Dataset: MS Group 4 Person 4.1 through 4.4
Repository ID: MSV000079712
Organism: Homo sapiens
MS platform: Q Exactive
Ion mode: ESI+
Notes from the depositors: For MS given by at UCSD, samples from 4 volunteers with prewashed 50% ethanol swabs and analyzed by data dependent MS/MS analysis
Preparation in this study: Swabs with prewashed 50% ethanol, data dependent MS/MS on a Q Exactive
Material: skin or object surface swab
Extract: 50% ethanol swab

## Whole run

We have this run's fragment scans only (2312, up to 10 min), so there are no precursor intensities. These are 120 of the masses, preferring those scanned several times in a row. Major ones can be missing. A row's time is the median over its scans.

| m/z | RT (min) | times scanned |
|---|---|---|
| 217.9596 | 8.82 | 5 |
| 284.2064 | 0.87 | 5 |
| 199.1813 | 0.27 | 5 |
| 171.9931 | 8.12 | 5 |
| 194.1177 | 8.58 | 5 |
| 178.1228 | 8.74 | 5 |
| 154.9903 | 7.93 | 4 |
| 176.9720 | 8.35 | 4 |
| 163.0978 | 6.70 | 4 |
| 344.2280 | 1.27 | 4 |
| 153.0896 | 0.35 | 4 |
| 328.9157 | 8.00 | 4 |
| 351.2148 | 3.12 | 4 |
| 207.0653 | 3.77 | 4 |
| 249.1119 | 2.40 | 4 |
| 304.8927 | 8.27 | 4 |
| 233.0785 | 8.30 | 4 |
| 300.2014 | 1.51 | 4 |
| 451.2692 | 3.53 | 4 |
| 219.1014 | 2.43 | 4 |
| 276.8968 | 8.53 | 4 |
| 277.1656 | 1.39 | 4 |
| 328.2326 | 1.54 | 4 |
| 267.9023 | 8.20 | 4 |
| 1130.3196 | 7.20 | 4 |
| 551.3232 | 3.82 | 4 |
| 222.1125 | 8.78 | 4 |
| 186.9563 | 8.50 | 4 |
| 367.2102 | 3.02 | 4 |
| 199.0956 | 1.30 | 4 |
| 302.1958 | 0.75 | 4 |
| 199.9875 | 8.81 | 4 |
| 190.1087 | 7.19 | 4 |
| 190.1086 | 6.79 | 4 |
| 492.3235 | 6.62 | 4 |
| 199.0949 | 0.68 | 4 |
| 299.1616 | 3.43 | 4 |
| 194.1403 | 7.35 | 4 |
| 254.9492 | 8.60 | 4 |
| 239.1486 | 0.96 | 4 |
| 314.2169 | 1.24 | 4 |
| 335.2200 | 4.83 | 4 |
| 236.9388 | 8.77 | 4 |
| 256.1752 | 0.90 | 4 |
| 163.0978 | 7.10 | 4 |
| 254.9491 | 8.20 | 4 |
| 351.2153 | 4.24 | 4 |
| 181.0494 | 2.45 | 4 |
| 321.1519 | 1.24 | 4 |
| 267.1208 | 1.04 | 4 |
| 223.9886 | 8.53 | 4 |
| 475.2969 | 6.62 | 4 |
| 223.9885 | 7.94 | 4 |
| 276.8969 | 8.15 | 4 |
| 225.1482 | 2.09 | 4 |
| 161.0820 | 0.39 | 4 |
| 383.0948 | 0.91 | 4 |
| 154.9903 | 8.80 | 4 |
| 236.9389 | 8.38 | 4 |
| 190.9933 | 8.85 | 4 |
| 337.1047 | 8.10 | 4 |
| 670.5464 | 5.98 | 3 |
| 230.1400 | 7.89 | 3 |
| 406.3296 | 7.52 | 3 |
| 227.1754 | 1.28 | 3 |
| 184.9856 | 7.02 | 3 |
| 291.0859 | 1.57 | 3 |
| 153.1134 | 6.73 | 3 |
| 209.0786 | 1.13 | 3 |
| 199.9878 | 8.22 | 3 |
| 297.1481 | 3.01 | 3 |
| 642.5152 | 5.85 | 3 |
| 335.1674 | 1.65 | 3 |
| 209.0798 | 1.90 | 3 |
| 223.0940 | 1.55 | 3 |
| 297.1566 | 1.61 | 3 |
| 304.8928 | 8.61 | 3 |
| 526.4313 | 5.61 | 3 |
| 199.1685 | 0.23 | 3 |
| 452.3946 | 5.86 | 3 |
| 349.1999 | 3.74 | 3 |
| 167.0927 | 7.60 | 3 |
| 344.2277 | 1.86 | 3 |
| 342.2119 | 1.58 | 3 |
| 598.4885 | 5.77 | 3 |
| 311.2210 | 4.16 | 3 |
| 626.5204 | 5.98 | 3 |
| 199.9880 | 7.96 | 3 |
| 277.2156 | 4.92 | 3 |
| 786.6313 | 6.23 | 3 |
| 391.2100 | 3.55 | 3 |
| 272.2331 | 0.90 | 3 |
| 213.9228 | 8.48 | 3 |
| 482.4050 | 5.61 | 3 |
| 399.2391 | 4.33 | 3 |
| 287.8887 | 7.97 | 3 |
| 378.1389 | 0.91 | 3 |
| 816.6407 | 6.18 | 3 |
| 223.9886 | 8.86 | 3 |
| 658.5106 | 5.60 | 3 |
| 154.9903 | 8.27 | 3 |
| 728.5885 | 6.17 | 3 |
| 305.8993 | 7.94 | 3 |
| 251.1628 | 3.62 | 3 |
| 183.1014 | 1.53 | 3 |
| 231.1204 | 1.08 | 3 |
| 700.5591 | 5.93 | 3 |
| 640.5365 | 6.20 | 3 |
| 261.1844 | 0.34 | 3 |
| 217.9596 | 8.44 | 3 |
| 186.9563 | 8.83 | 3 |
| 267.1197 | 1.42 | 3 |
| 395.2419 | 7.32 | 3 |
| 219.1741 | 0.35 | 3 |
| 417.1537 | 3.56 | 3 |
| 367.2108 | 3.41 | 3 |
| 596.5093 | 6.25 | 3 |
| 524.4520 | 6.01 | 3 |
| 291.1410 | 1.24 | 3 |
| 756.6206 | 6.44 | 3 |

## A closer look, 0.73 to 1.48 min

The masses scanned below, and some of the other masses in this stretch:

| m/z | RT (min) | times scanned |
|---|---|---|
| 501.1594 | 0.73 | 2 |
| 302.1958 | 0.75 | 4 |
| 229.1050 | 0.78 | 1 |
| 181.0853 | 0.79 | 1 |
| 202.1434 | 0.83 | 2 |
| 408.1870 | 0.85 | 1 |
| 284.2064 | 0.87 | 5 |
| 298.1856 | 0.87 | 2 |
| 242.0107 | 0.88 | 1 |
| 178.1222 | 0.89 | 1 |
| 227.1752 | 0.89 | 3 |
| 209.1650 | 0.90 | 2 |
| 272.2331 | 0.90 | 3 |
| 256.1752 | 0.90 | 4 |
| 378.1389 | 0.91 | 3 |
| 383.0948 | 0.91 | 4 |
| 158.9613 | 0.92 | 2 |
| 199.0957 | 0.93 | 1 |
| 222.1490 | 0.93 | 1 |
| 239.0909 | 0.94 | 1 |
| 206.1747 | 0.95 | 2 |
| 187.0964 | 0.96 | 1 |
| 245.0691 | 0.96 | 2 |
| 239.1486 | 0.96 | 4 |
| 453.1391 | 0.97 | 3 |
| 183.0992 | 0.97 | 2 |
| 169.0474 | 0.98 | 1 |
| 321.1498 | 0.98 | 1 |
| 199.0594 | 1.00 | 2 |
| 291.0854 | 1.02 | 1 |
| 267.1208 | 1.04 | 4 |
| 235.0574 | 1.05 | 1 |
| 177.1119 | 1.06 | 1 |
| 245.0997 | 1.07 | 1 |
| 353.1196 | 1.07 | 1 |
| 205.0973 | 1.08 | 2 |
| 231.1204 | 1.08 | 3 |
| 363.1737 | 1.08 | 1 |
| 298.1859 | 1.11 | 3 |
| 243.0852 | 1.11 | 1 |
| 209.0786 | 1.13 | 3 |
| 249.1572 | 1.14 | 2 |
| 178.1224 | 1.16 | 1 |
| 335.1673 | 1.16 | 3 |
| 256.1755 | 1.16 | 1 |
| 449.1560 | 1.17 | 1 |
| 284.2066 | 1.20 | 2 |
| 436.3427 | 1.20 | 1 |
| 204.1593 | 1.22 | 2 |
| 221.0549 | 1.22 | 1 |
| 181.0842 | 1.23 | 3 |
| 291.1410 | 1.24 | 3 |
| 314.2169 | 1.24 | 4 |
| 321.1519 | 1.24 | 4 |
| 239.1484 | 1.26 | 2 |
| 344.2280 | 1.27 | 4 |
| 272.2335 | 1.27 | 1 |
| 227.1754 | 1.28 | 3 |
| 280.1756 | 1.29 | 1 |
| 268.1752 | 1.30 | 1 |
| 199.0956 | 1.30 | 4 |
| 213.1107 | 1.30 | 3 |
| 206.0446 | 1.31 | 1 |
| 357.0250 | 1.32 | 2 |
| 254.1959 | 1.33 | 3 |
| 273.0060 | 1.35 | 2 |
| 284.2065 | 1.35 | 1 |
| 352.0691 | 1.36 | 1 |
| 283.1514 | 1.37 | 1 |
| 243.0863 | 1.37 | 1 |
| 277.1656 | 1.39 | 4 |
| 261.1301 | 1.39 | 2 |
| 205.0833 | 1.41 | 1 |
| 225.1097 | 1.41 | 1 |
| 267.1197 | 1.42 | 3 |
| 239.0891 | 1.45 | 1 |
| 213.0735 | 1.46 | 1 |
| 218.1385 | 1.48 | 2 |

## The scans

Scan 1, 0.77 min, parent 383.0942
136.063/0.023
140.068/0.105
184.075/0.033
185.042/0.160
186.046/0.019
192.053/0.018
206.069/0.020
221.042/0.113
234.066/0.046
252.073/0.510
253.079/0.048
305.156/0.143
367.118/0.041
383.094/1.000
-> Best ion formula, uncertain: C15H20NaO10+.

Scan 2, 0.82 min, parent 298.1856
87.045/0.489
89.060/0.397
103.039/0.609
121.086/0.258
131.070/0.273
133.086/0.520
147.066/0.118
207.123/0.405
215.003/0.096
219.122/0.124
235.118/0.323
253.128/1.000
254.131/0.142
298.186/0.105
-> Best ion formula, uncertain: C12H28NO7+.
Assigned peaks: m/z 87.045 C4H7O2+; m/z 89.060 C4H9O2+; m/z 103.039 C4H7O3+; m/z 121.086 C5H13O3+ (loss of C7H15NO4); m/z 131.070 C6H11O3+; m/z 147.066 C6H11O4+; m/z 207.123 C9H19O5+ (loss of C3H9NO2); m/z 219.122 C10H19O5+; m/z 235.118 C10H19O6+; m/z 253.128 C10H21O7+ (loss of C2H7N); m/z 298.186 C12H28NO7+ (precursor)

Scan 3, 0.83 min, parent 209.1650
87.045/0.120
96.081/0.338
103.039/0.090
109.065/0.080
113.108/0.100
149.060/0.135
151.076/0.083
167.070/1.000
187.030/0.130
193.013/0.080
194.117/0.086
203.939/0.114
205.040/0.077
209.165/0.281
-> Best ion formula, uncertain: C12H21N2O+. This scan alone may not settle the call. Much of the strong signal is not assigned to this ion.

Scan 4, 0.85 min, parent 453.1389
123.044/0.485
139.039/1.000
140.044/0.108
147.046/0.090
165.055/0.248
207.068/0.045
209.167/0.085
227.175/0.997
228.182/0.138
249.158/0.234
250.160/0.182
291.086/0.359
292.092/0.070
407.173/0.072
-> [M+H]+ of C21H24O11; a weak lead is Catechin-5-O-glucoside, OCC1OC(Oc2cc(O)cc3c2CC(O)C(c2ccc(O)c(O)c2)O3)C(O)C(O)C1O or something close to it. Class: Flavonoids.
Assigned peaks: m/z 123.044 C7H7O2+; m/z 139.039 C7H7O3+; m/z 165.055 C9H9O3+; m/z 291.086 C15H15O6+ (loss of C6H10O5)
Possible structures for C21H24O11 [M+H]+ (probability): Catechin-5-O-glucoside, OCC1OC(Oc2cc(O)cc3c2CC(O)C(c2ccc(O)c(O)c2)O3)C(O)C(O)C1O (10%); Catechin 7-O-glucopyranoside, OCC1OC(Oc2cc(O)c3c(c2)OC(c2ccc(O)c(O)c2)C(O)C3)C(O)C(O)C1O (10%); Catechin 3-O-glucose, OCC1OC(OC2Cc3c(O)cc(O)cc3OC2c2ccc(O)c(O)c2)C(O)C(O)C1O (8%); OCC1OC(CO)(OC2Cc3c(O)cc(O)cc3OC2c2ccc(O)c(O)c2)C(O)C1O (5%); Catechin 3'-glucoside, OCC1OC(Oc2cc(C3Oc4cc(O)cc(O)c4CC3O)ccc2O)C(O)C(O)C1O (5%); none of these (62%)

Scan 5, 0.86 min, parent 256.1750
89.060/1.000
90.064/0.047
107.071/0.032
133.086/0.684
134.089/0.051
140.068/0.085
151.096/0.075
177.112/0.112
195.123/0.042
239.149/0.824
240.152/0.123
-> pentaethylene glycol, OCCOCCOCCOCCOCCO; C10H22O6, [M+NH4]+. No standard was run. Class: Organooxygen compounds.
Assigned peaks: m/z 89.060 C4H9O2+; m/z 151.096 C6H15O4+ (loss of C4H11NO2); m/z 177.112 C8H17O4+; m/z 195.123 C8H19O5+ (loss of C2H7NO); m/z 239.149 C10H23O6+ (loss of NH3)
Possible structures for C10H22O6 [M+NH4]+ (probability): pentaethylene glycol, OCCOCCOCCOCCOCCO (91%); none of these (9%)

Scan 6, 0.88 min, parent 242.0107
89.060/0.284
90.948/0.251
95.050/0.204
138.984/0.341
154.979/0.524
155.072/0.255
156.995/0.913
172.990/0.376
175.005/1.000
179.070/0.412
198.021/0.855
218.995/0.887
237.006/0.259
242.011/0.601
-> Probably not a sample metabolite as such: iron adduct ion, FeC8H12NO4+.

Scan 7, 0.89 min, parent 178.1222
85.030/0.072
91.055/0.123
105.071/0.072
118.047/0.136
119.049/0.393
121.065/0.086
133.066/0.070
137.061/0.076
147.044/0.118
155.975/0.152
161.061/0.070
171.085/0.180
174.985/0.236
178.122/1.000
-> Best ion formula, uncertain: C11H16NO+.

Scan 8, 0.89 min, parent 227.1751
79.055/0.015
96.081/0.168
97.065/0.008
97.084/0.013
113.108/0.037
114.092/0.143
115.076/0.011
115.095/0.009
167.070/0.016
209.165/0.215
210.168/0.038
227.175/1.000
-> Ion formula C12H23N2O2+; adduct and structure open.
Assigned peaks: m/z 79.055 C6H7+ (loss of C6H16N2O2); m/z 96.081 C6H10N+ (loss of C6H13NO2); m/z 113.108 C6H13N2+ (loss of C6H10O2); m/z 114.092 C6H12NO+ (loss of C6H11NO); m/z 115.076 C6H11O2+ (loss of C6H12N2); m/z 209.165 C12H21N2O+ (loss of H2O); m/z 227.175 C12H23N2O2+ (precursor)

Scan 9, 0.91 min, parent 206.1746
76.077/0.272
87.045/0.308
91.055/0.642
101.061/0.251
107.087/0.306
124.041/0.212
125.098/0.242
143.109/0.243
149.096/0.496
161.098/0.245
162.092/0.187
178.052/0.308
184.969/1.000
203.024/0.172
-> Best ion formula, uncertain: C10H24NO3+. This scan alone may not settle the call. Much of the strong signal is not assigned to this ion.

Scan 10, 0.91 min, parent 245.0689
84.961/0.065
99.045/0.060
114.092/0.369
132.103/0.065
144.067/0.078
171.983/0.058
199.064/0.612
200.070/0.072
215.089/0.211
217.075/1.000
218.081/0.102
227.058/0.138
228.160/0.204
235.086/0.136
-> Reads as metal adduct ion. This scan alone may not settle the call.

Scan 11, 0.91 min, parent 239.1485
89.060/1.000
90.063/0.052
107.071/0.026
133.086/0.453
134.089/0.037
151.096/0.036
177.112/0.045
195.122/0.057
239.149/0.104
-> Appears at about the same time as scan 5, and the two masses fit one molecule, C10H22O6, as [M+NH4]+ there and [M+H]+ here. So this ion is probably C10H23O6+.
Assigned peaks: m/z 89.060 C4H9O2+ (loss of C6H14O4); m/z 177.112 C8H17O4+ (loss of C2H6O2); m/z 195.122 C8H19O5+ (loss of C2H4O); m/z 239.149 C10H23O6+ (precursor)

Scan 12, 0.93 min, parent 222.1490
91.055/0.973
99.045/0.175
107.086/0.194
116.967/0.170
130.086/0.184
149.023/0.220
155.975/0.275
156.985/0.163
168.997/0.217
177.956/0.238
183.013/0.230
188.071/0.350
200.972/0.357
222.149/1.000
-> Best ion formula, uncertain: C13H20NO2+. Much of the strong signal is not assigned to this ion.

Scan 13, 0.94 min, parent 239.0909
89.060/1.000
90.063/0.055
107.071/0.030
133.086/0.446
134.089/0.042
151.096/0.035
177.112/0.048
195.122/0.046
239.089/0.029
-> Small ions: 89.060 C4H9O2+. Commonly read as 89.060 (polyethylene glycol unit), though other structures fit. Candidate ion formulas, none certain: C12H15O5+, score 0.89. If right, neutral C12H14O5, [M+H]+.

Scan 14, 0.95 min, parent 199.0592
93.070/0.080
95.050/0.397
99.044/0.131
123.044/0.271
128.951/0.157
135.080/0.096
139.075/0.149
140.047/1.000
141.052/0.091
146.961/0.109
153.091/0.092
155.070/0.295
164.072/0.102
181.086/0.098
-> [M+H]+ of C9H10O5; a weak lead is Syringic acid, COc1cc(C(=O)O)cc(OC)c1O or something close to it. Class: Benzene and substituted derivatives.
Assigned peaks: m/z 93.070 C7H9+ (loss of C2H2O5); m/z 95.050 C6H7O+ (loss of C3H4O4); m/z 99.044 C5H7O2+ (loss of C4H4O3); m/z 123.044 C7H7O2+ (loss of C2H4O3); m/z 140.047 C7H8O3+•; m/z 155.070 C8H11O3+ (loss of CO2)
Possible structures for C9H10O5 [M+H]+ (probability): Syringic acid, COc1cc(C(=O)O)cc(OC)c1O (33%); 3-Hydroxy-4,5-dimethoxybenzoic acid, COc1cc(C(=O)O)cc(O)c1OC (16%); none of these (51%)

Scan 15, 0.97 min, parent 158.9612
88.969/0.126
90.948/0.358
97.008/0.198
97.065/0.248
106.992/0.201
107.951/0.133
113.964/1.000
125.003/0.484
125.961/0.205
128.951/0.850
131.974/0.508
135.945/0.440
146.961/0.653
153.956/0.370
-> Reads as inorganic or metal-containing ion.

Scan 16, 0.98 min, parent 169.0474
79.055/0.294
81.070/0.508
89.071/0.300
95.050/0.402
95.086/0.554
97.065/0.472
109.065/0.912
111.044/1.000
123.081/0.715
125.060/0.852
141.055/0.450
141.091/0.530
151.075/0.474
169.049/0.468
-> Best ion formula, uncertain: C6H10NaO4+. This scan alone may not settle the call. Much of the strong signal is not assigned to this ion.

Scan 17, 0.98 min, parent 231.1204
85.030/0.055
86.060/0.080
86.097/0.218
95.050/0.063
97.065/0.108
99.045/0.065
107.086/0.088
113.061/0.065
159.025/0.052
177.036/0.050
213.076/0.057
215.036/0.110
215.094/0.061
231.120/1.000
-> Small ions: 107.086 C8H11+, 86.097 C5H12N+, 86.060 C4H8NO+. Commonly read as 86.097 (leucine or isoleucine immonium), though other structures fit.

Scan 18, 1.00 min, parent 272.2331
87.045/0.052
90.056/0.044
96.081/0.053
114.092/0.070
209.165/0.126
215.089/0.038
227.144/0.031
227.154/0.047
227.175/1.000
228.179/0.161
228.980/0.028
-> Neutral losses: C2H7N to 227.175. Small ions: 114.092 C6H12NO+, 96.081 C6H10N+, 87.045 C4H7O2+. Candidate ion formulas, none certain: C14H30N3O2+, score 0.33.

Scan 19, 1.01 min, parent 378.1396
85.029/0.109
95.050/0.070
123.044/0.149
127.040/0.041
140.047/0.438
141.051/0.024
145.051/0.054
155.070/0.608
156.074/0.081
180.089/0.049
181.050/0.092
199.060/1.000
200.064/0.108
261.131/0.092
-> Glucosyringic acid, COc1cc(C(=O)O)cc(OC)c1OC1OC(CO)C(O)C(O)C1O or a close isomer (C15H20O10, [M+NH4]+). Class: Tannins.
Assigned peaks: m/z 85.029 C4H5O2+; m/z 123.044 C7H7O2+; m/z 140.047 C7H8O3+•; m/z 155.070 C8H11O3+; m/z 181.050 C9H9O4+ (loss of C6H15NO6); m/z 199.060 C9H11O5+ (loss of C6H13NO5)
Possible structures for C15H20O10 [M+NH4]+ (probability): Glucosyringic acid, COc1cc(C(=O)O)cc(OC)c1OC1OC(CO)C(O)C(O)C1O (40%); Benzoic acid + 1O, 2MeO, O-Hex, COc1cc(C(=O)OC2OC(CO)C(O)C(O)C2O)cc(OC)c1O (12%); none of these (48%)

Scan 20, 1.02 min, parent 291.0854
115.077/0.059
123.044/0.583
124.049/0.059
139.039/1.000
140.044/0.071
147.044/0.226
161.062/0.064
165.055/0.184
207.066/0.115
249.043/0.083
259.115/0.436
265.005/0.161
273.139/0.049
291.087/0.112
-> [M+H]+ of C15H14O6; best candidate, uncertain: epicatechin, Oc1cc(O)c2c(c1)OC(c1ccc(O)c(O)c1)C(O)C2. This scan alone may not settle the call.
Assigned peaks: m/z 123.044 C7H7O2+ (loss of C8H8O4); m/z 139.039 C7H7O3+ (loss of C8H8O3); m/z 147.044 C9H7O2+ (loss of C6H8O4); m/z 165.055 C9H9O3+ (loss of C6H6O3); m/z 207.066 C11H11O4+ (loss of C4H4O2); m/z 291.087 C15H15O6+ (precursor)
Possible structures for C15H14O6 [M+H]+ (probability): epicatechin, Oc1cc(O)c2c(c1)OC(c1ccc(O)c(O)c1)C(O)C2 (54%); Oc1cc(O)c(CC2OC2c2ccc(O)c(O)c2)c(O)c1 (3%); 2-(2,3-dihydroxyphenyl)-3,4-dihydro-2H-chromene-3,5,7-triol, Oc1cc(O)c2c(c1)OC(c1cccc(O)c1O)C(O)C2 (3%); none of these (40%)

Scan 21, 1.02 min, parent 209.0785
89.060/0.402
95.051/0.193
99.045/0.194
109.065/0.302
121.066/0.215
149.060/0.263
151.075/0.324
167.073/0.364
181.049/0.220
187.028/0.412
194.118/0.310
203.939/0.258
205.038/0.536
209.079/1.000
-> Best ion formula, uncertain: C9H14NaO4+. This scan alone may not settle the call. Much of the strong signal is not assigned to this ion.

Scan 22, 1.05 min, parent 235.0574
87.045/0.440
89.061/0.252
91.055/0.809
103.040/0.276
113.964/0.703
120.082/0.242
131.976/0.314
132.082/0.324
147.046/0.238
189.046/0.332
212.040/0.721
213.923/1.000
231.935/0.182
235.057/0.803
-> Small ions: 91.055 C7H7+, 87.045 C4H7O2+. Commonly read as 91.055 (benzyl or tropylium), though other structures fit.

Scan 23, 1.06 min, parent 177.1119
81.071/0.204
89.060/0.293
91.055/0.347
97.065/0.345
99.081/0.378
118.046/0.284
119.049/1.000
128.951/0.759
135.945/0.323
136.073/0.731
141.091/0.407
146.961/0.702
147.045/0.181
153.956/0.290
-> C8H17O4+; most likely C8H16O4 as [M+H]+. No structure assigned. Much of the strong signal is not assigned to this ion.

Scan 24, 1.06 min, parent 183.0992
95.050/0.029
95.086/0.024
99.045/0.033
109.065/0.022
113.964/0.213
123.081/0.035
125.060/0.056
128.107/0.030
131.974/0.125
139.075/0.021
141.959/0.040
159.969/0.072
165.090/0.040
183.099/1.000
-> Best ion formula, uncertain: C6H11N6O+. This scan alone may not settle the call.

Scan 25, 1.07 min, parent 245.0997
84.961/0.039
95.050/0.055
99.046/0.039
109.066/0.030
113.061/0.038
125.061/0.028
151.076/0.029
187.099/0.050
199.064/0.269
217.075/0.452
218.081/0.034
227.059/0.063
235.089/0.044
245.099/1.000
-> Best ion formula, uncertain: C9H18NaO6+. Another ion of the same compound would help confirm this.

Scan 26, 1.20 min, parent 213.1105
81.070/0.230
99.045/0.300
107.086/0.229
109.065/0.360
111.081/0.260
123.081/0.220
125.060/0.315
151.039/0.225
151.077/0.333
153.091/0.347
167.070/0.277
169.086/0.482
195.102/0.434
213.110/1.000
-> Best ion formula, uncertain: C9H18NaO4+. The call may need more than this one scan.

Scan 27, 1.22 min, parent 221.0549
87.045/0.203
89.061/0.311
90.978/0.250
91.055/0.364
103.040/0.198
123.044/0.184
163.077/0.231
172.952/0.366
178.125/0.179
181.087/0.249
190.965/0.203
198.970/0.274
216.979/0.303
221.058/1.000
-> Best ion formula, uncertain: C10H14KO3+.

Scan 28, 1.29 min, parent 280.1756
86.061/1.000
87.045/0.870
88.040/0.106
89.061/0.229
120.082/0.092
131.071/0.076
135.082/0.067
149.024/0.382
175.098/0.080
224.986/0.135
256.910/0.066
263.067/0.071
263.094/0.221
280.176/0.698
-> Best ion formula, uncertain: C12H26NO6+. Another ion of the same compound would help confirm this.
Assigned peaks: m/z 86.061 C4H8NO+ (loss of C8H18O5); m/z 87.045 C4H7O2+ (loss of C8H19NO4); m/z 88.040 C3H6NO2+ (loss of C9H20O4); m/z 131.071 C6H11O3+ (loss of C6H15NO3); m/z 280.176 C12H26NO6+ (precursor)

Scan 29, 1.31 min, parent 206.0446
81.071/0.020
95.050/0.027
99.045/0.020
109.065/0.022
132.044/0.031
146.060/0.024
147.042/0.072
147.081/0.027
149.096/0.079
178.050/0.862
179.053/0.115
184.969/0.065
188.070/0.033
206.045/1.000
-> C10H8NO4+; most likely C10H7NO4 as [M+H]+. No structure assigned.
Assigned peaks: m/z 178.050 C9H8NO3+ (loss of CO); m/z 206.045 C10H8NO4+ (precursor)
Possible structures for C10H7NO4 [M+H]+ (probability): xanthurenic acid, O=C(O)c1cc(O)c2cccc(O)c2n1 (33%); (8-hydroxy-4-oxo-1H-quinolin-2-yl) formate, O=COc1cc(=O)c2cccc(O)c2[nH]1 (4%); 6-hydroxykynurenic acid, O=C(O)c1cc(=O)c2cc(O)ccc2[nH]1 (4%); none of these (59%)

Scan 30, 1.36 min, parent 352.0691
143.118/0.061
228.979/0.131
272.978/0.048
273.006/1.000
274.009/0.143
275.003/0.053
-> C12H18NO9S+; most likely C12H14O9S as [M+NH4]+. No structure assigned. Class: Benzene and substituted derivatives.
Assigned peaks: m/z 273.006 C10H9O7S+
Possible structures for C12H14O9S [M+NH4]+ (probability): 3,5-bis(2-hydroxyethoxycarbonyl)benzenesulfonic acid, O=C(OCCO)c1cc(C(=O)OCCO)cc(S(=O)(=O)O)c1 (24%); 3-[2-(2-hydroxyethoxy)ethoxycarbonyl]-5-sulfobenzoic acid, O=C(O)c1cc(C(=O)OCCOCCO)cc(S(=O)(=O)O)c1 (22%); none of these (54%)

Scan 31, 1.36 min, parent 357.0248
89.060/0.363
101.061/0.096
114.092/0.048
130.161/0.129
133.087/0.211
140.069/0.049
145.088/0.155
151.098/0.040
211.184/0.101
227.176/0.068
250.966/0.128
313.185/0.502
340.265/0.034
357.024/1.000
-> Elutes with scan 30, and together they fit one molecule, C12H14O9S, as [M+NH4]+ there and [M+Na]+ here. The ion is then C12H14NaO9S+.

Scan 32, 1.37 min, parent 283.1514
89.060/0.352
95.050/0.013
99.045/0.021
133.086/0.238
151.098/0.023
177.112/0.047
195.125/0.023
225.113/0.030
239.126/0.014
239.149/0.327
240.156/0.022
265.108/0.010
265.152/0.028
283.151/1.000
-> C13H24NaO5+; most likely C13H24O5 as [M+Na]+. No structure assigned. This scan alone may not settle the call.
Assigned peaks: m/z 89.060 C4H9O2+ (loss of C9H15NaO3); m/z 177.112 C8H17O4+ (loss of C5H7NaO); m/z 283.151 C13H24NaO5+ (precursor)

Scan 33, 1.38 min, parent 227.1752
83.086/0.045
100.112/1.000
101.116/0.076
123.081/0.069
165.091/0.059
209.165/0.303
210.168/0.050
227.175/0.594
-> Ion formula C12H23N2O2+; adduct and structure open.
Assigned peaks: m/z 83.086 C6H11+ (loss of C6H12N2O2); m/z 100.112 C6H14N+ (loss of C6H9NO2); m/z 123.081 C8H11O+ (loss of C4H12N2O); m/z 209.165 C12H21N2O+ (loss of H2O); m/z 227.175 C12H23N2O2+ (precursor)

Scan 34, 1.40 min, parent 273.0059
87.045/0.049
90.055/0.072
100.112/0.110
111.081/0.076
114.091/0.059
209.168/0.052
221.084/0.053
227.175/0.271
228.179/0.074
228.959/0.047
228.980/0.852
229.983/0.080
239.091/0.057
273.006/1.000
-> Unassigned.

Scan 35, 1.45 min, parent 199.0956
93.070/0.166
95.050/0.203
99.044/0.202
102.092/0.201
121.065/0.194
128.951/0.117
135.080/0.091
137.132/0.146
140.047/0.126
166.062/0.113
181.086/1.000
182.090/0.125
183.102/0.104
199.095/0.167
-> C10H15O4+; most likely C10H14O4 as [M+H]+. No structure assigned.
Assigned peaks: m/z 93.070 C7H9+ (loss of C3H6O4); m/z 95.050 C6H7O+ (loss of C4H8O3); m/z 99.044 C5H7O2+ (loss of C5H8O2); m/z 121.065 C8H9O+ (loss of C2H6O3); m/z 135.080 C9H11O+ (loss of CH2O2 + H2O); m/z 140.047 C7H8O3+•; m/z 166.062 C9H10O3+•; m/z 181.086 C10H13O3+ (loss of H2O); m/z 199.095 C10H15O4+ (precursor)

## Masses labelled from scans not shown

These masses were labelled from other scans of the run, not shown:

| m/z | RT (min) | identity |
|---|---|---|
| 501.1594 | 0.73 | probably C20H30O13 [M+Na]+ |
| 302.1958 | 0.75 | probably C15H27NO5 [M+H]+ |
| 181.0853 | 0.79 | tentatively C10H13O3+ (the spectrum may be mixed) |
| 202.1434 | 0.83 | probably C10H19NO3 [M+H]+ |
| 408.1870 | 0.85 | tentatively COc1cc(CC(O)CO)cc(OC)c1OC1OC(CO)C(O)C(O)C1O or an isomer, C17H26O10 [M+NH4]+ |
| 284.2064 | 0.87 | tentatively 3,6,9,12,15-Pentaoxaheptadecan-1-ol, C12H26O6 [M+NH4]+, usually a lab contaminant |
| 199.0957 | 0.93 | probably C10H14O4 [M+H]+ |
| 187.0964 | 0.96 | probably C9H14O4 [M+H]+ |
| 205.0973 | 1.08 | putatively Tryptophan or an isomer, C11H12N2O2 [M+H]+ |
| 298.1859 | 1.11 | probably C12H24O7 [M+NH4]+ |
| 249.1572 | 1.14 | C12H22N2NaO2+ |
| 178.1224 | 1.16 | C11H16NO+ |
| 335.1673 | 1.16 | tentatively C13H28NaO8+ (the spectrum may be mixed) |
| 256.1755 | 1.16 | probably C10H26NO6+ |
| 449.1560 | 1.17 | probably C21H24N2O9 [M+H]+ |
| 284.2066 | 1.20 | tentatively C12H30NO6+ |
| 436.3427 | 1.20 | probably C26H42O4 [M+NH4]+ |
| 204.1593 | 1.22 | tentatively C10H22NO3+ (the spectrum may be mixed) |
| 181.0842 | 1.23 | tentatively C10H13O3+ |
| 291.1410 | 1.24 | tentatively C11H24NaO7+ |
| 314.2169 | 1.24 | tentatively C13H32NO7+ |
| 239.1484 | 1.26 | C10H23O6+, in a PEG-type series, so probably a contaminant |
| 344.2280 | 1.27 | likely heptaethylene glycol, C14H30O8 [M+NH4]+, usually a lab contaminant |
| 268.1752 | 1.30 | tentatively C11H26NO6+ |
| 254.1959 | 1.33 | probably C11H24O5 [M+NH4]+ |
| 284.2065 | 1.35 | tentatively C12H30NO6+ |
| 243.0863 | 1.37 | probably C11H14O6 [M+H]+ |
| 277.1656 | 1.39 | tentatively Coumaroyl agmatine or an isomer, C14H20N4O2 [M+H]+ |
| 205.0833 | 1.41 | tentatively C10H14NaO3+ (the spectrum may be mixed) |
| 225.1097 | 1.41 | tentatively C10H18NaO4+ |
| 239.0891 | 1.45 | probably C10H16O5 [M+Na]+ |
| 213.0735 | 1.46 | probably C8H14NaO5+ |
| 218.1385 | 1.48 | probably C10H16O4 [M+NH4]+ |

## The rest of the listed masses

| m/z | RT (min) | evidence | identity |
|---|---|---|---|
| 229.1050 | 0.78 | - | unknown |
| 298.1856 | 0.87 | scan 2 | tentatively C12H28NO7+ |
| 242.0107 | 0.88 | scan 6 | probably an iron adduct ion |
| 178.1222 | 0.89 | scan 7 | tentatively C11H16NO+ |
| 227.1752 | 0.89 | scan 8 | C12H23N2O2+ |
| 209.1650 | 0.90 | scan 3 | tentatively C12H21N2O+ (the spectrum may be mixed) |
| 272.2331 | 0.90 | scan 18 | unknown |
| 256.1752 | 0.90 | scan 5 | pentaethylene glycol, C10H22O6 [M+NH4]+, usually a lab contaminant |
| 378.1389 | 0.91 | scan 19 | Glucosyringic acid or an isomer, C15H20O10 [M+NH4]+ |
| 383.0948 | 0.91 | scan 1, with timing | probably [M+Na]+ of the molecule that gives 378.1389 (Glucosyringic acid or an isomer) |
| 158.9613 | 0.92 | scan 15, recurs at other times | probably an inorganic or metal-containing ion (perhaps background, or a peak's tail) |
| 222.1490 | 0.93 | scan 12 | tentatively C13H20NO2+ (the spectrum may be mixed) |
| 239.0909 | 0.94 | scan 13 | unknown |
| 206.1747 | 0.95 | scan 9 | tentatively C10H24NO3+ (the spectrum may be mixed) |
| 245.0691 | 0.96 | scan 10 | probably a metal adduct ion |
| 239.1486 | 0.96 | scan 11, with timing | probably [M+H]+ of the molecule that gives 256.1752 (pentaethylene glycol), usually a lab contaminant |
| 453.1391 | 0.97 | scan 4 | tentatively Catechin-5-O-glucoside or an isomer, C21H24O11 [M+H]+ |
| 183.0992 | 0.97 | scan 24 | tentatively C6H11N6O+ |
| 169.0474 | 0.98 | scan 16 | tentatively C6H10NaO4+ (the spectrum may be mixed) |
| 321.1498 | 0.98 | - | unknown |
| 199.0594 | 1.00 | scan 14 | tentatively Syringic acid or an isomer, C9H10O5 [M+H]+ |
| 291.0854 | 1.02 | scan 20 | tentatively epicatechin, C15H14O6 [M+H]+ |
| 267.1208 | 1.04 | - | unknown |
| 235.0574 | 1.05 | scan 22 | unknown |
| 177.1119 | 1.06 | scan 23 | probably C8H16O4 [M+H]+ (the spectrum may be mixed) |
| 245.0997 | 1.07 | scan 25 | tentatively C9H18NaO6+ |
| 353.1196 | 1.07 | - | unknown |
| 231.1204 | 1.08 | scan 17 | unknown |
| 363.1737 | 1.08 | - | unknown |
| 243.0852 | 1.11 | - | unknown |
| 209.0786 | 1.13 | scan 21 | tentatively C9H14NaO4+ (the spectrum may be mixed) |
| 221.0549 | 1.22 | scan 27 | tentatively C10H14KO3+ |
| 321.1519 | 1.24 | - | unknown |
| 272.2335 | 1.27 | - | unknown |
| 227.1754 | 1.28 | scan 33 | C12H23N2O2+ |
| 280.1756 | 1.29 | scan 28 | tentatively C12H26NO6+ |
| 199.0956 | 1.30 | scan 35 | probably C10H14O4 [M+H]+ |
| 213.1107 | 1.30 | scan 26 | tentatively C9H18NaO4+ |
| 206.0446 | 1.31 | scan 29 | probably C10H7NO4 [M+H]+ |
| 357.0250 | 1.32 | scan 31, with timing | probably [M+Na]+ of the molecule that gives 352.0691 (C12H14O9S) |
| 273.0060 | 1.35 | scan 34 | unknown |
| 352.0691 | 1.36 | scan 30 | probably C12H14O9S [M+NH4]+ |
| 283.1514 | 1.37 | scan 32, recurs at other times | probably C13H24O5 [M+Na]+ (perhaps background, or a peak's tail) |
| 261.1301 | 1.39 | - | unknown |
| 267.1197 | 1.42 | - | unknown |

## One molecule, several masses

- At 0.90 min, 2 masses probably come from one molecule, pentaethylene glycol (C10H22O6), usually a lab contaminant: 256.1752 [M+NH4]+ and 239.1486 [M+H]+.
- At 0.91 min, 2 masses probably come from one molecule, Glucosyringic acid or an isomer (C15H20O10): 378.1389 [M+NH4]+ and 383.0948 [M+Na]+.
- At 1.36 min, 2 masses probably come from one molecule, C12H14O9S: 352.0691 [M+NH4]+ and 357.0250 [M+Na]+.